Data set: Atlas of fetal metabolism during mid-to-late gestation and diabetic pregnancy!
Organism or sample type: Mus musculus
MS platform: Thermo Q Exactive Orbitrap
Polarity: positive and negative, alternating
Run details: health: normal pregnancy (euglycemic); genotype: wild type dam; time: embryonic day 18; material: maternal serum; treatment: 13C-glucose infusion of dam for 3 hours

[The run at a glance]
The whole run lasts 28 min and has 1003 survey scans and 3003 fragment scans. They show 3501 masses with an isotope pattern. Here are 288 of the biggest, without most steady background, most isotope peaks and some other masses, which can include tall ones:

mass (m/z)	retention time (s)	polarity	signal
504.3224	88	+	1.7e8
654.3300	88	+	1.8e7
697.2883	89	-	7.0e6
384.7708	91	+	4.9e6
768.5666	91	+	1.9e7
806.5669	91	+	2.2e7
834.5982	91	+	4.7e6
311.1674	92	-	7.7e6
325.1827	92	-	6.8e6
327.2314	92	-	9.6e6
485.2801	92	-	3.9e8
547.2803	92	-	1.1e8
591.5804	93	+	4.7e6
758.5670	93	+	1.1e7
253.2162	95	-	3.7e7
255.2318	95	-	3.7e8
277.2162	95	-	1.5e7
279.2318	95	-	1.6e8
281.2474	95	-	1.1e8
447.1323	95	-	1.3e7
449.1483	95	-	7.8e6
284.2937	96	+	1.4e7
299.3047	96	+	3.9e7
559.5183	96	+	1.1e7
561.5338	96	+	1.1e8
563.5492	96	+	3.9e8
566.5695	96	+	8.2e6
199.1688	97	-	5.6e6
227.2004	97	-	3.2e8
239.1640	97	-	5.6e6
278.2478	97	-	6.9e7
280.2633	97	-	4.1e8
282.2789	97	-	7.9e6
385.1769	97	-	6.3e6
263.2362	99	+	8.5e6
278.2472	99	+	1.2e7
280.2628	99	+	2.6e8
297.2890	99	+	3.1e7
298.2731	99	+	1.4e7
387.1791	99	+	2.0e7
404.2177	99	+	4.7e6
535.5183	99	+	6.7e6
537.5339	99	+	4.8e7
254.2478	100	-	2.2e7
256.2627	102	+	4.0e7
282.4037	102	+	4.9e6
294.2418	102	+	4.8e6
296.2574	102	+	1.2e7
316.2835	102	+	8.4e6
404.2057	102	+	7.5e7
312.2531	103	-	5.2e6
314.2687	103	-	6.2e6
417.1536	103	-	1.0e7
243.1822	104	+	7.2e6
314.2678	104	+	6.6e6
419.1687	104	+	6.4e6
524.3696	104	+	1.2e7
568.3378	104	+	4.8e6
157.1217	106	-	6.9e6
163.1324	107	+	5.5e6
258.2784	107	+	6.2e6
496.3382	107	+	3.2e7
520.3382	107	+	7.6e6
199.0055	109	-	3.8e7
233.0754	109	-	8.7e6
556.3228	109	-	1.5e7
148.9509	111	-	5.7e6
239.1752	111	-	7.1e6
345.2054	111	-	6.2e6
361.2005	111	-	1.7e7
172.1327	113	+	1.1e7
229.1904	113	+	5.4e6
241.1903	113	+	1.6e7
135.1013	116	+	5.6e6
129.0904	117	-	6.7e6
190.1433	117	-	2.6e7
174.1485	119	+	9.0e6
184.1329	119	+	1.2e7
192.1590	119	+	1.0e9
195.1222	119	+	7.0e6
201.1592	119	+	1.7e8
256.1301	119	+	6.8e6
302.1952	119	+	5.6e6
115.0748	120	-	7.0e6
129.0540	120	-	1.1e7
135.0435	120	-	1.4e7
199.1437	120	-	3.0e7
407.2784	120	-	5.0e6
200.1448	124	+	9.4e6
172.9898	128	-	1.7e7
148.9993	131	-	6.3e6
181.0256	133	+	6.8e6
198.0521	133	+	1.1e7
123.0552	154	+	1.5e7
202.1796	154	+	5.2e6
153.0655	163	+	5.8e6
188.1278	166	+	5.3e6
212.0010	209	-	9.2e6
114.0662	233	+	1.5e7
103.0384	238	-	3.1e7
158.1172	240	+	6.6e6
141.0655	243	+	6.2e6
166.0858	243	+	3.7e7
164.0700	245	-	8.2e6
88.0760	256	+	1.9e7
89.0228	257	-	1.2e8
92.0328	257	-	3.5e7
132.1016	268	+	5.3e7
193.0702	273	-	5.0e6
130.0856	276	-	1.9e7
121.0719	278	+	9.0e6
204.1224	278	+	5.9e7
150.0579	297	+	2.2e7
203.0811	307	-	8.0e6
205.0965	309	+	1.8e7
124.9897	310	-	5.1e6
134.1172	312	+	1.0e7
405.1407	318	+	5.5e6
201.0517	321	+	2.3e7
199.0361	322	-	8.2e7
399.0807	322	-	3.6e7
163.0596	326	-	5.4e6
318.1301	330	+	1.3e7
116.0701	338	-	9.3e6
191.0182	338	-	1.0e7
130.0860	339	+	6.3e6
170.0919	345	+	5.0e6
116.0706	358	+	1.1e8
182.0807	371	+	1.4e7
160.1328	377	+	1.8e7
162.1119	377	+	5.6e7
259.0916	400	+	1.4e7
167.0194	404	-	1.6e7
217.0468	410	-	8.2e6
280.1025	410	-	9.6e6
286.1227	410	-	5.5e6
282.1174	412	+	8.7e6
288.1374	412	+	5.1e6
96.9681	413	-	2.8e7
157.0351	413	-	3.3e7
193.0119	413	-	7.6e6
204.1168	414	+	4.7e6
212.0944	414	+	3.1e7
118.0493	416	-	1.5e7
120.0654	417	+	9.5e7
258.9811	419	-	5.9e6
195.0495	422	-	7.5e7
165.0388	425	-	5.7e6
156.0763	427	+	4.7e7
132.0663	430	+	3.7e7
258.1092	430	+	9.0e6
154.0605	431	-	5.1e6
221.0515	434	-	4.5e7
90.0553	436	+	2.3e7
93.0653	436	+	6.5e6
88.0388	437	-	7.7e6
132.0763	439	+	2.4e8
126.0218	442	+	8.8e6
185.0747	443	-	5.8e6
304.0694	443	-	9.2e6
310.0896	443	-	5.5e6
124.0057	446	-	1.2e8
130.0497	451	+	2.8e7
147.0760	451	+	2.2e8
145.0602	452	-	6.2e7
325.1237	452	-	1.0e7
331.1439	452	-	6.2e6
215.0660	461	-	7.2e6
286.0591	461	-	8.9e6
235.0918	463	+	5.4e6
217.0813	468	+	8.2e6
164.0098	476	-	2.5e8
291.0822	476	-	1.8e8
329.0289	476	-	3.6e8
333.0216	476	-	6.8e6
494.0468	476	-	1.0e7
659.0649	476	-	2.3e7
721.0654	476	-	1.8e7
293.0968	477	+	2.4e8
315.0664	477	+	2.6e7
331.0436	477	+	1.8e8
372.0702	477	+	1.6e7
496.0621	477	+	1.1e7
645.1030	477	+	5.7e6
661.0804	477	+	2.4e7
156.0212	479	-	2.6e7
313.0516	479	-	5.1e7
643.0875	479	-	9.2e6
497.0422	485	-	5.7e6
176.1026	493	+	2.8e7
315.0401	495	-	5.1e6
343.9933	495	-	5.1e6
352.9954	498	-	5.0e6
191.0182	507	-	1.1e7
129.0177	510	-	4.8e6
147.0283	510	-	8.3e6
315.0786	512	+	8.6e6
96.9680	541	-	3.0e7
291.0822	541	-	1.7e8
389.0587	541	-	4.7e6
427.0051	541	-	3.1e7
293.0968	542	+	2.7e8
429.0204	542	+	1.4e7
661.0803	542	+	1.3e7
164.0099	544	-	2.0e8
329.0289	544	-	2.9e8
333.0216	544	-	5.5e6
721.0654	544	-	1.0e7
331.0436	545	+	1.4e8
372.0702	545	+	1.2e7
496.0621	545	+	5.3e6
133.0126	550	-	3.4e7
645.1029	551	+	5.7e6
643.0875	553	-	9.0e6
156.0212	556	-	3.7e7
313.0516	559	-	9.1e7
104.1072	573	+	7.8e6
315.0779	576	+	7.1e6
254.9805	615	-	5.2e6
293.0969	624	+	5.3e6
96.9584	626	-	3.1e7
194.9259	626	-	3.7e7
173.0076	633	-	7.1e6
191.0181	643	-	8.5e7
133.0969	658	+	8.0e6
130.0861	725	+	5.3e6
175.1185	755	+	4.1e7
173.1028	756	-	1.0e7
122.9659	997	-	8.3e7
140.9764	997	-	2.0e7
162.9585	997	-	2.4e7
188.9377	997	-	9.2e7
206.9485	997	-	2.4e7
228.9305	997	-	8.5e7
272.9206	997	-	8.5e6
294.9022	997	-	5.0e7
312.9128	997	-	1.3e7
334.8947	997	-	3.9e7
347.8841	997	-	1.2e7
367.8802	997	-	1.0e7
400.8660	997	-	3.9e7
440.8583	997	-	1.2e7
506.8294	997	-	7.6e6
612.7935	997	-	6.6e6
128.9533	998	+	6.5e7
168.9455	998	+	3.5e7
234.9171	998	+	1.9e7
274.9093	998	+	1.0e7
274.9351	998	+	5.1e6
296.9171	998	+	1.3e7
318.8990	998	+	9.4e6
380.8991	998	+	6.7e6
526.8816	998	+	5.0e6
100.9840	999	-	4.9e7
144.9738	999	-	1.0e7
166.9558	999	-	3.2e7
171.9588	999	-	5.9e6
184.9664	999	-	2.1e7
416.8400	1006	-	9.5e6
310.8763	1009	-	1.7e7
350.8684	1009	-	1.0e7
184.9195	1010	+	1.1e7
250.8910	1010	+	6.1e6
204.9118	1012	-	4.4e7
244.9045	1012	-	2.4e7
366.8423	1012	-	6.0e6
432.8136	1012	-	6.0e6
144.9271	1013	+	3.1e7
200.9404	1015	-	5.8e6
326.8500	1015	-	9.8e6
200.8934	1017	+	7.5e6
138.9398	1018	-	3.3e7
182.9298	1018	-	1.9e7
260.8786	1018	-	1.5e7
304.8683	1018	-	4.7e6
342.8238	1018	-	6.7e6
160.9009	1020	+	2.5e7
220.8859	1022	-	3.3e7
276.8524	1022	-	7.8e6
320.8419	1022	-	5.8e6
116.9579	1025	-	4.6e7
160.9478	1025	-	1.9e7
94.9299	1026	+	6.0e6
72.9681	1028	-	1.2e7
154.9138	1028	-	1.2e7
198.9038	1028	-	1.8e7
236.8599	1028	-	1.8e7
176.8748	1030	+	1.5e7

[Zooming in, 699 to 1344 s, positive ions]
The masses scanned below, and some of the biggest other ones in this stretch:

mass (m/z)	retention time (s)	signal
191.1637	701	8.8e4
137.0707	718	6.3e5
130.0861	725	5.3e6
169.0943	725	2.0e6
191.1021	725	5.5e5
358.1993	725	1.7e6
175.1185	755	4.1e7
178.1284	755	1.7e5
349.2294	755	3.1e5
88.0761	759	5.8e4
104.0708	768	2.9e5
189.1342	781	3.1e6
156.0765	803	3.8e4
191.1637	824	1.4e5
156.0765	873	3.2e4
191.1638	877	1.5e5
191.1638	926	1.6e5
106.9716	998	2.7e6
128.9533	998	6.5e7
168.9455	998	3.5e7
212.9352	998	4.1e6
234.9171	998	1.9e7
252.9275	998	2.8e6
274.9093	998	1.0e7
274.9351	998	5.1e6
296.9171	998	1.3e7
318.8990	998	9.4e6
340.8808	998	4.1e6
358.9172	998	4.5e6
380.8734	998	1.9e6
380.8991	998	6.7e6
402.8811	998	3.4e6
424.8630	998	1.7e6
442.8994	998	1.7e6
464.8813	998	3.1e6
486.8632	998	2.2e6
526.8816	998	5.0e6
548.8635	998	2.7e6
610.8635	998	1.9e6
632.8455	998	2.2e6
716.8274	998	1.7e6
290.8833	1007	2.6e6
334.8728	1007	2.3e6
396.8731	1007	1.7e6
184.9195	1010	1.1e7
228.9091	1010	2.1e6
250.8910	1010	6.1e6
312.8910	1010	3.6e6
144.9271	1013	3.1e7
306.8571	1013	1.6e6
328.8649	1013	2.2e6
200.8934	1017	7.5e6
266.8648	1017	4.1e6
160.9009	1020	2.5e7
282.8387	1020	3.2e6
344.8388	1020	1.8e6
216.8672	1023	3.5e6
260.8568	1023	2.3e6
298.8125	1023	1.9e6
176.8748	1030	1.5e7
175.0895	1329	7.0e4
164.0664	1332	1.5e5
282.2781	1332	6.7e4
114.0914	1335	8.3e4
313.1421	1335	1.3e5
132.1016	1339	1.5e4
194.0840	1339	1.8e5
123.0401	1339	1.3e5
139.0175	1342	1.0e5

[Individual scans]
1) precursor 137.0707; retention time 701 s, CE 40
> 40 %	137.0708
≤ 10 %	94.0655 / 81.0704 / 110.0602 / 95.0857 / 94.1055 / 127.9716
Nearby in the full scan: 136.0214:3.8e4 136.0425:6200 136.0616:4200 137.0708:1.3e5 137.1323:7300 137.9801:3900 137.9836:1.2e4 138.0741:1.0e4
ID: Tentatively 1-Methylnicotinamide, C[n+]1cccc(C(N)=O)c1 (C7H9N2O, [M]+). Class: Pyridines and derivatives.
Candidates for C7H9N2O [M]+, with the chance of each:
- 1-Methylnicotinamide, C[n+]1cccc(C(N)=O)c1: 0.58
- none of these: 0.42
Peaks:
- 137.0708 C7H9N2O+ precursor
- 110.0602 C6H8NO+
- 94.0655 C6H8N+
- 81.0704 C6H9+

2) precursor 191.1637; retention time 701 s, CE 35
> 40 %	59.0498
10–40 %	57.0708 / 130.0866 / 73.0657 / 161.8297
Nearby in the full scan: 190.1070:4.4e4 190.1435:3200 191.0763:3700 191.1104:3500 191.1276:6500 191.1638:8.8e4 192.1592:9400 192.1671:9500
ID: Likely formula C10H22O3 ([M+H]+, ion C10H23O3+).
Candidates for C10H22O3 [M+H]+, with the chance of each:
- 3-(3-butoxypropoxy)propan-1-ol, CCCCOCCCOCCCO (in silico): 0.12
- CC(C)OCCCCOCCCO (in silico): 0.04
- 3-[3-(2-methylpropoxy)propoxy]propan-1-ol, CC(C)COCCCOCCCO: 0.03
- none of these: 0.81
Peaks:
- 73.0657 C4H9O+
- 59.0498 C3H7O+
- 57.0708 C4H9+

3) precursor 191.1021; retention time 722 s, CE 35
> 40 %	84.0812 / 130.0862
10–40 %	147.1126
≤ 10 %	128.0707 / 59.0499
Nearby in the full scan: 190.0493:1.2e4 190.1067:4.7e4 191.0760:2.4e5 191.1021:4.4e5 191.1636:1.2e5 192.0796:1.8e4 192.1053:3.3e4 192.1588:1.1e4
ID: The ion is C7H15N2O4+. Class: Carboxylic acids and derivatives.
Candidates for C7H14N2O4 [M+H]+, with the chance of each:
- 6-amino-2-(carboxyamino)hexanoic acid, NCCCCC(NC(=O)O)C(=O)O: 0.24
- Lysine Nz-Carboxylic Acid, NC(CCCCNC(=O)O)C(=O)O: 0.13
- none of these: 0.63
Peaks:
- 147.1126 C6H15N2O2+
- 130.0862 C6H12NO2+
- 128.0707 C6H10NO2+
- 84.0812 C5H10N+
- 59.0499 C3H7O+

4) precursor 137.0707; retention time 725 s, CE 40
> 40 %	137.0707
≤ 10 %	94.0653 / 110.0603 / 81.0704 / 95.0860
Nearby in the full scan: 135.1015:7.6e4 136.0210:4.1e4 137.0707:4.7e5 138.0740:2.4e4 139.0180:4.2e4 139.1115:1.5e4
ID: Tentatively 1-Methylnicotinamide, C[n+]1cccc(C(N)=O)c1 (C7H9N2O, [M]+). Class: Pyridines and derivatives.
Candidates for C7H9N2O [M]+, with the chance of each:
- 1-Methylnicotinamide, C[n+]1cccc(C(N)=O)c1: 0.59
- none of these: 0.41
Peaks:
- 137.0707 C7H9N2O+ precursor
- 110.0603 C6H8NO+
- 94.0653 C6H8N+
- 81.0704 C6H9+

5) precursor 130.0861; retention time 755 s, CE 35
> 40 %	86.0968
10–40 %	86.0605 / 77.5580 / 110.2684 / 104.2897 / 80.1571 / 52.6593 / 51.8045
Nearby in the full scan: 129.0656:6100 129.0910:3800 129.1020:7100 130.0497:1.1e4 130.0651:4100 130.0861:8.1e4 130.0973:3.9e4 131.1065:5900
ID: The ion is C6H12NO2+.
Peaks:
- 86.0968 C5H12N+
- 86.0605 C4H8NO+

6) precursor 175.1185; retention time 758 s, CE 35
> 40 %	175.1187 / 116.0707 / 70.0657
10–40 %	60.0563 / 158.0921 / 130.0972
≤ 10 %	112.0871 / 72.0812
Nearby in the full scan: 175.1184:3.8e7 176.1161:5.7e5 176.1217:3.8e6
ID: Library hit: Arginine; C6H14N4O2; [M+H]+; N=C(N)NCCCC(N)C(=O)O. (Carboxylic acids and derivatives).
Peaks:
- 175.1187 C6H15N4O2+ precursor
- 158.0921 C6H12N3O2+
- 130.0972 C5H12N3O+
- 116.0707 C5H10NO2+
- 112.0871 C5H10N3+
- 72.0812 C4H10N+
- 70.0657 C4H8N+

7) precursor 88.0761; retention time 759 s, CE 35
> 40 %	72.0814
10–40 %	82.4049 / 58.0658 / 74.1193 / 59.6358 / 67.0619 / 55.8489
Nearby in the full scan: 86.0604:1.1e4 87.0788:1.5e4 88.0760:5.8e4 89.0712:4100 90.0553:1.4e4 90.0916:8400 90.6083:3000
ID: The ion is C4H10NO+. A better scan would help confirm this.

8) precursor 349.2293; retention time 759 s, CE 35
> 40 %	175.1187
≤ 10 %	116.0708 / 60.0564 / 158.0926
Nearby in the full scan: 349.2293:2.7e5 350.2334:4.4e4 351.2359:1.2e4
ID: Appears at about the same time as scan 6, and the two masses fit one molecule, C6H14N4O2, as [M+H]+ there and [2M+H]+ here. The ion is then C12H29N8O4+.
Peaks:
- 175.1187 C6H15N4O2+
- 158.0926 C6H12N3O2+
- 116.0708 C5H10NO2+

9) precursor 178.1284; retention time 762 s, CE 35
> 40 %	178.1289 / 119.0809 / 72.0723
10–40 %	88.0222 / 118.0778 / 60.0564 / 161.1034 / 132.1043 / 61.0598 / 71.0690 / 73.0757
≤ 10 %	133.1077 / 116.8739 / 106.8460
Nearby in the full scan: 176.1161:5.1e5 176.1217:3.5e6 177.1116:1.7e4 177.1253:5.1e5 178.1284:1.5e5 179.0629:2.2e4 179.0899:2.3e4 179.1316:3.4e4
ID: Losses from the precursor: NH3 to 161.1034. Small ions: 119.0809 C4H11N2O2+.

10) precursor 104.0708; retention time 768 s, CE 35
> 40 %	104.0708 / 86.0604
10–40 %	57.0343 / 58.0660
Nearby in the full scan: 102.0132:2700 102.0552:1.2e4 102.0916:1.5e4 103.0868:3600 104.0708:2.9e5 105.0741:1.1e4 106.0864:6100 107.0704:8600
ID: Tentatively 3-aminoisobutanoic acid, CC(CN)C(=O)O (C4H9NO2, [M+H]+).
Candidates for C4H9NO2 [M+H]+, with the chance of each:
- 3-aminoisobutanoic acid, CC(CN)C(=O)O: 0.62
- none of these: 0.38
Peaks:
- 104.0708 C4H10NO2+ precursor
- 86.0604 C4H8NO+
- 58.0660 C3H8N+
- 57.0343 C3H5O+

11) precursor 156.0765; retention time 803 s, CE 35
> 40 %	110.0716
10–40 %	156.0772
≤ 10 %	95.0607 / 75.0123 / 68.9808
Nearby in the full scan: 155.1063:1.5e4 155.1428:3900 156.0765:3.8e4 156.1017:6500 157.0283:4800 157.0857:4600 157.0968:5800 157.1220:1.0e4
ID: Likely formula C6H9N3O2 ([M+H]+, ion C6H10N3O2+).
Candidates for C6H9N3O2 [M+H]+, with the chance of each:
- histidine, NC(Cc1c[nH]cn1)C(=O)O: 0.38
- Cc1ncc(N)n1CC(=O)O (in silico): 0.04
- 3-(1-Pyrazolyl)-alanine, NC(Cn1cccn1)C(=O)O: 0.04
- none of these: 0.54
Peaks:
- 156.0772 C6H10N3O2+ precursor
- 110.0716 C5H8N3+
- 95.0607 C5H7N2+

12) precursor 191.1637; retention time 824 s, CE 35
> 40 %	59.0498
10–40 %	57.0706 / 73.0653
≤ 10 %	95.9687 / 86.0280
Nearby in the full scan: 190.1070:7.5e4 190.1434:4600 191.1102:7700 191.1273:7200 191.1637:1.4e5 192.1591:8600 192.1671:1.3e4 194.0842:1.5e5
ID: Likely formula C10H22O3 ([M+H]+, ion C10H23O3+).
Candidates for C10H22O3 [M+H]+, with the chance of each:
- 3-(3-butoxypropoxy)propan-1-ol, CCCCOCCCOCCCO (in silico): 0.11
- 3-[3-(2-methylpropoxy)propoxy]propan-1-ol, CC(C)COCCCOCCCO: 0.05
- CC(C)OCCCCOCCCO (in silico): 0.03
- none of these: 0.81
Peaks:
- 73.0653 C4H9O+
- 59.0498 C3H7O+
- 57.0706 C4H9+

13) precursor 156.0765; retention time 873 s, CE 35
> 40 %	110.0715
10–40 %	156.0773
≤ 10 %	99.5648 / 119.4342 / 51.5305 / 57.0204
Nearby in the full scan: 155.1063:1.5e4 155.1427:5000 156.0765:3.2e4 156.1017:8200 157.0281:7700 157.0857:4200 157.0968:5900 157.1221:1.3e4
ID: Likely histidine, NC(Cc1c[nH]cn1)C(=O)O (C6H9N3O2, [M+H]+). Class: Carboxylic acids and derivatives. A better scan would help confirm this.
Candidates for C6H9N3O2 [M+H]+, with the chance of each:
- histidine, NC(Cc1c[nH]cn1)C(=O)O: 0.86
- none of these: 0.14
Peaks:
- 156.0773 C6H10N3O2+ precursor
- 110.0715 C5H8N3+ histidine immonium

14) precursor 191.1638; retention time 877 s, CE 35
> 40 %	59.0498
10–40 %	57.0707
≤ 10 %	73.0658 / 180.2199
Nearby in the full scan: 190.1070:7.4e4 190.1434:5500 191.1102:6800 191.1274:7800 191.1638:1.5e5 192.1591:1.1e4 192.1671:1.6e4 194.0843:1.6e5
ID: Likely formula C10H22O3 ([M+H]+, ion C10H23O3+).
Candidates for C10H22O3 [M+H]+, with the chance of each:
- 3-(3-butoxypropoxy)propan-1-ol, CCCCOCCCOCCCO (in silico): 0.11
- 1-(1-butoxypropan-2-yloxy)propan-2-ol, CCCCOCC(C)OCC(C)O: 0.04
- CC(C)OCCCCOCCCO (in silico): 0.04
- none of these: 0.81
Peaks:
- 73.0658 C4H9O+
- 59.0498 C3H7O+
- 57.0707 C4H9+

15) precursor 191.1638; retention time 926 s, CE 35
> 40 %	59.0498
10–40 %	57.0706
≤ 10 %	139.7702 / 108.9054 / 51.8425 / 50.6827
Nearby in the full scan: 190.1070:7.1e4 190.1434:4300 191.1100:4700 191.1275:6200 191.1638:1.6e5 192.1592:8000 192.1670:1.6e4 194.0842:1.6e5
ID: Likely formula C10H22O3 ([M+H]+, ion C10H23O3+). Class: Organooxygen compounds.
Candidates for C10H22O3 [M+H]+, with the chance of each:
- 1-(1-butoxypropan-2-yloxy)propan-2-ol, CCCCOCC(C)OCC(C)O: 0.19
- 2-(2-butoxypropoxy)propan-1-ol, CCCCOC(C)COC(C)CO: 0.03
- none of these: 0.78
Peaks:
- 59.0498 C3H7O+
- 57.0706 C4H9+

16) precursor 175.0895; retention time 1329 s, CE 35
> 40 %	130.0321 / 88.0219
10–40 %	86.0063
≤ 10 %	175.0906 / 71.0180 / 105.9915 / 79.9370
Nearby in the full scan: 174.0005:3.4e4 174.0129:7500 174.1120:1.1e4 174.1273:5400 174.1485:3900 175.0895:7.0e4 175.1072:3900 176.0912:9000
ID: Tentatively N,N-dimethylmorpholine-4-carbothioamide, CN(C)C(=S)N1CCOCC1 (C7H14N2OS, [M+H]+).
Candidates for C7H14N2OS [M+H]+, with the chance of each:
- N,N-dimethylmorpholine-4-carbothioamide, CN(C)C(=S)N1CCOCC1: 0.58
- none of these: 0.42
Peaks:
- 175.0906 C7H15N2OS+ precursor
- 130.0321 C5H8NOS+
- 88.0219 C3H6NS+
- 86.0063 C3H4NS+

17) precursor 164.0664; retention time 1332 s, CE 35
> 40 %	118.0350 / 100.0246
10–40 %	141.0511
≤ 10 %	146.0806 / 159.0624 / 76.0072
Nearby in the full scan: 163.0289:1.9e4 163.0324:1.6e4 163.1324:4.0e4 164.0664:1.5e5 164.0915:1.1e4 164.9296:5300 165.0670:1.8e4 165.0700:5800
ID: Likely magnesium adduct ion: MgC6H10N3O+.

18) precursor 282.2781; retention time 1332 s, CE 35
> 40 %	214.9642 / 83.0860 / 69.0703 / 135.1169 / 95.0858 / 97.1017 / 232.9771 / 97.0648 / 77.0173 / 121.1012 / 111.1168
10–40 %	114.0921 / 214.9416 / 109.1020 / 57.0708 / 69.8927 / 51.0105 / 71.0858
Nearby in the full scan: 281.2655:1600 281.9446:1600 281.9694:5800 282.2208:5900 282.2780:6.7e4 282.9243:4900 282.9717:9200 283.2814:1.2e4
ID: The ion is C18H36NO+. Class: Fatty Acyls.
Peaks:
- 135.1169 C10H15+
- 121.1012 C9H13+
- 114.0921 C6H12NO+
- 111.1168 C8H15+
- 109.1020 C8H13+
- 97.1017 C7H13+
- 97.0648 C6H9O+
- 95.0858 C7H11+
- 83.0860 C6H11+
- 71.0858 C5H11+
- 69.0703 C5H9+
- 57.0708 C4H9+

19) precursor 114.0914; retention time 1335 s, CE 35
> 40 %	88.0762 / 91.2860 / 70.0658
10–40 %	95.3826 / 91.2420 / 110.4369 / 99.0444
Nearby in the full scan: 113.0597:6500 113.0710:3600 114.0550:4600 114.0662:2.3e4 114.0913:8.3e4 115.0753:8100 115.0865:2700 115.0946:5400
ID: The ion is C6H12NO+. Much of the strong signal is not assigned to this ion.

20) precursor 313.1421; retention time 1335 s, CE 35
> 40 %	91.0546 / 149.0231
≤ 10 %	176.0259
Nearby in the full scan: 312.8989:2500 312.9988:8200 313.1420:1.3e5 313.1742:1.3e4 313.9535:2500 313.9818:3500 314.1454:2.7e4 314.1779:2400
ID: Likely Benzyl butyl phthalate, CCCCOC(=O)c1ccccc1C(=O)OCc1ccccc1 or a close isomer (C19H20O4, [M+H]+). Class: Benzene and substituted derivatives.
Peaks:
- 149.0231 C8H5O3+
- 91.0546 C7H7+

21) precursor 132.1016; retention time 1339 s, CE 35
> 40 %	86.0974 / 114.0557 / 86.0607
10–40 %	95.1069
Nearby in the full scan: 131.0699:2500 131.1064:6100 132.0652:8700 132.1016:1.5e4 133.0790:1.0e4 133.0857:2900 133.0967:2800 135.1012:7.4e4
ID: Likely formula C6H13NO2 ([M+H]+, ion C6H14NO2+). Class: Carboxylic acids and derivatives.
Candidates for C6H13NO2 [M+H]+, with the chance of each:
- Isoleucine, CCC(C)C(N)C(=O)O: 0.27
- Leucine, CC(C)CC(N)C(=O)O: 0.04
- none of these: 0.69
Peaks:
- 86.0974 C5H12N+
- 86.0607 C4H8NO+

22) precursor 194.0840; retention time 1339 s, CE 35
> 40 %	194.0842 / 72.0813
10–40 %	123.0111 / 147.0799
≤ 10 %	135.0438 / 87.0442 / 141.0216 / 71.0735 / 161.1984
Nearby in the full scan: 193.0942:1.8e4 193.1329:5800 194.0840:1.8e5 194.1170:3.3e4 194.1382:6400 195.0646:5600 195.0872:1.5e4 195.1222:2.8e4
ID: Tentative composition C7H16NO3S+.
Peaks:
- 194.0842 C7H16NO3S+ precursor
- 123.0111 C3H7O3S+
- 87.0442 C4H7O2+
- 72.0813 C4H10N+

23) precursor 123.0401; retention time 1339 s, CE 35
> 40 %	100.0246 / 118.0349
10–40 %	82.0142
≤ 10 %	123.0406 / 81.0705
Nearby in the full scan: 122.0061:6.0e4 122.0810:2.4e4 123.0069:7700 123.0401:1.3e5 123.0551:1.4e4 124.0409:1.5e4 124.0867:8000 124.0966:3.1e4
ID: Likely magnesium adduct ion: MgC4H7N2O+.

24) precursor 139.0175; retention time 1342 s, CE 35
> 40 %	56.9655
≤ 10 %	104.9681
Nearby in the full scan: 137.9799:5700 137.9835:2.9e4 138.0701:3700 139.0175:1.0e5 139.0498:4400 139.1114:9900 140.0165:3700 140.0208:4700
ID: Likely calcium adduct ion: CaC4H7N2O+. A better scan would help confirm this.

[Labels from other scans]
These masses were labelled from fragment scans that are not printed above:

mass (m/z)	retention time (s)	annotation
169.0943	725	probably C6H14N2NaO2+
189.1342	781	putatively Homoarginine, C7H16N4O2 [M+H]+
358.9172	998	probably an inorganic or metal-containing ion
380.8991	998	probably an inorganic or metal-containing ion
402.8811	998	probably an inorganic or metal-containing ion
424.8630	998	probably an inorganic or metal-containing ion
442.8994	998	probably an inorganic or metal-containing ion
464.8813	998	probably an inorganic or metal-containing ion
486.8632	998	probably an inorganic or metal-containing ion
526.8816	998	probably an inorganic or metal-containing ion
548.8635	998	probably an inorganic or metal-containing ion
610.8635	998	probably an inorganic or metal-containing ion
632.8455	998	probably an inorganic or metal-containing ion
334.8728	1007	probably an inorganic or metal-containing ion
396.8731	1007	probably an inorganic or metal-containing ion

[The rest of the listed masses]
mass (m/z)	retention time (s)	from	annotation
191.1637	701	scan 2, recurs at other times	probably C10H22O3 [M+H]+ (perhaps background, or a peak's tail)
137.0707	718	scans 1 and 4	tentatively 1-Methylnicotinamide, C7H9N2O [M]+
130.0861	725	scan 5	C6H12NO2+
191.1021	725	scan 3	C7H15N2O4+
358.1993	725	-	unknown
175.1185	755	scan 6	putatively Arginine, C6H14N4O2 [M+H]+
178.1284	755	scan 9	unknown
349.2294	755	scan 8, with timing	probably [2M+H]+ of the molecule that gives 175.1185 (putatively Arginine)
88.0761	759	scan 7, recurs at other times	probably C4H10NO+ (perhaps background, or a peak's tail)
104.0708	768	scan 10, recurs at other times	tentatively 3-aminoisobutanoic acid, C4H9NO2 [M+H]+ (perhaps background, or a peak's tail)
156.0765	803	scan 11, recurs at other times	probably C6H9N3O2 [M+H]+ (perhaps background, or a peak's tail)
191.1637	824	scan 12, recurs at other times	probably C10H22O3 [M+H]+ (perhaps background, or a peak's tail)
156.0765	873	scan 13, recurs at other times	likely histidine, C6H9N3O2 [M+H]+ (perhaps background, or a peak's tail)
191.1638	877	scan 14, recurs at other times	probably C10H22O3 [M+H]+ (perhaps background, or a peak's tail)
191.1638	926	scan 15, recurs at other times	probably C10H22O3 [M+H]+ (perhaps background, or a peak's tail)
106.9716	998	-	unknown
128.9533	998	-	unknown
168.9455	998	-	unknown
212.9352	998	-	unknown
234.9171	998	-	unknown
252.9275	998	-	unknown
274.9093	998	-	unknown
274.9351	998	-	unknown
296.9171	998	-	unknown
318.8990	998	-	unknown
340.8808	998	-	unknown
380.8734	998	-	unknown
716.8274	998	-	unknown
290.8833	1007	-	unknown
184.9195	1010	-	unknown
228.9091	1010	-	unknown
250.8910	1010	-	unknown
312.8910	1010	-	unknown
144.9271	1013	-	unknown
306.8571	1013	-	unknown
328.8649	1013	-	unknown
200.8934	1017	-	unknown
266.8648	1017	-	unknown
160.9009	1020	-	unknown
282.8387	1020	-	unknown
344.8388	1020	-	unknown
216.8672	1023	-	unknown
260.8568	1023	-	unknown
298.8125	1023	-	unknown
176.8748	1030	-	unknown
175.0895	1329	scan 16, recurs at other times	tentatively N,N-dimethylmorpholine-4-carbothioamide, C7H14N2OS [M+H]+ (perhaps background, or a peak's tail)
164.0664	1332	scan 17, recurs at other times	probably a magnesium adduct ion (perhaps background, or a peak's tail)
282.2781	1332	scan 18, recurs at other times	C18H36NO+ (perhaps background, or a peak's tail)
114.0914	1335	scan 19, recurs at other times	probably C6H12NO+ (the spectrum may be mixed) (perhaps background, or a peak's tail)
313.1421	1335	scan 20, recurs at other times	likely Benzyl butyl phthalate or an isomer, C19H20O4 [M+H]+, usually a lab contaminant (perhaps background, or a peak's tail)
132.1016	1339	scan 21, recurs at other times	probably C6H13NO2 [M+H]+ (perhaps background, or a peak's tail)
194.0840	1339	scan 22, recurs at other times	tentatively C7H16NO3S+ (perhaps background, or a peak's tail)
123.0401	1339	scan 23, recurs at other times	probably a magnesium adduct ion (perhaps background, or a peak's tail)
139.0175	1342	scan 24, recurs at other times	probably a calcium adduct ion (perhaps background, or a peak's tail)

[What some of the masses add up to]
- At 755 s, 2 masses probably come from one molecule, putatively Arginine (C6H14N4O2): 175.1185 [M+H]+ and 349.2294 [2M+H]+.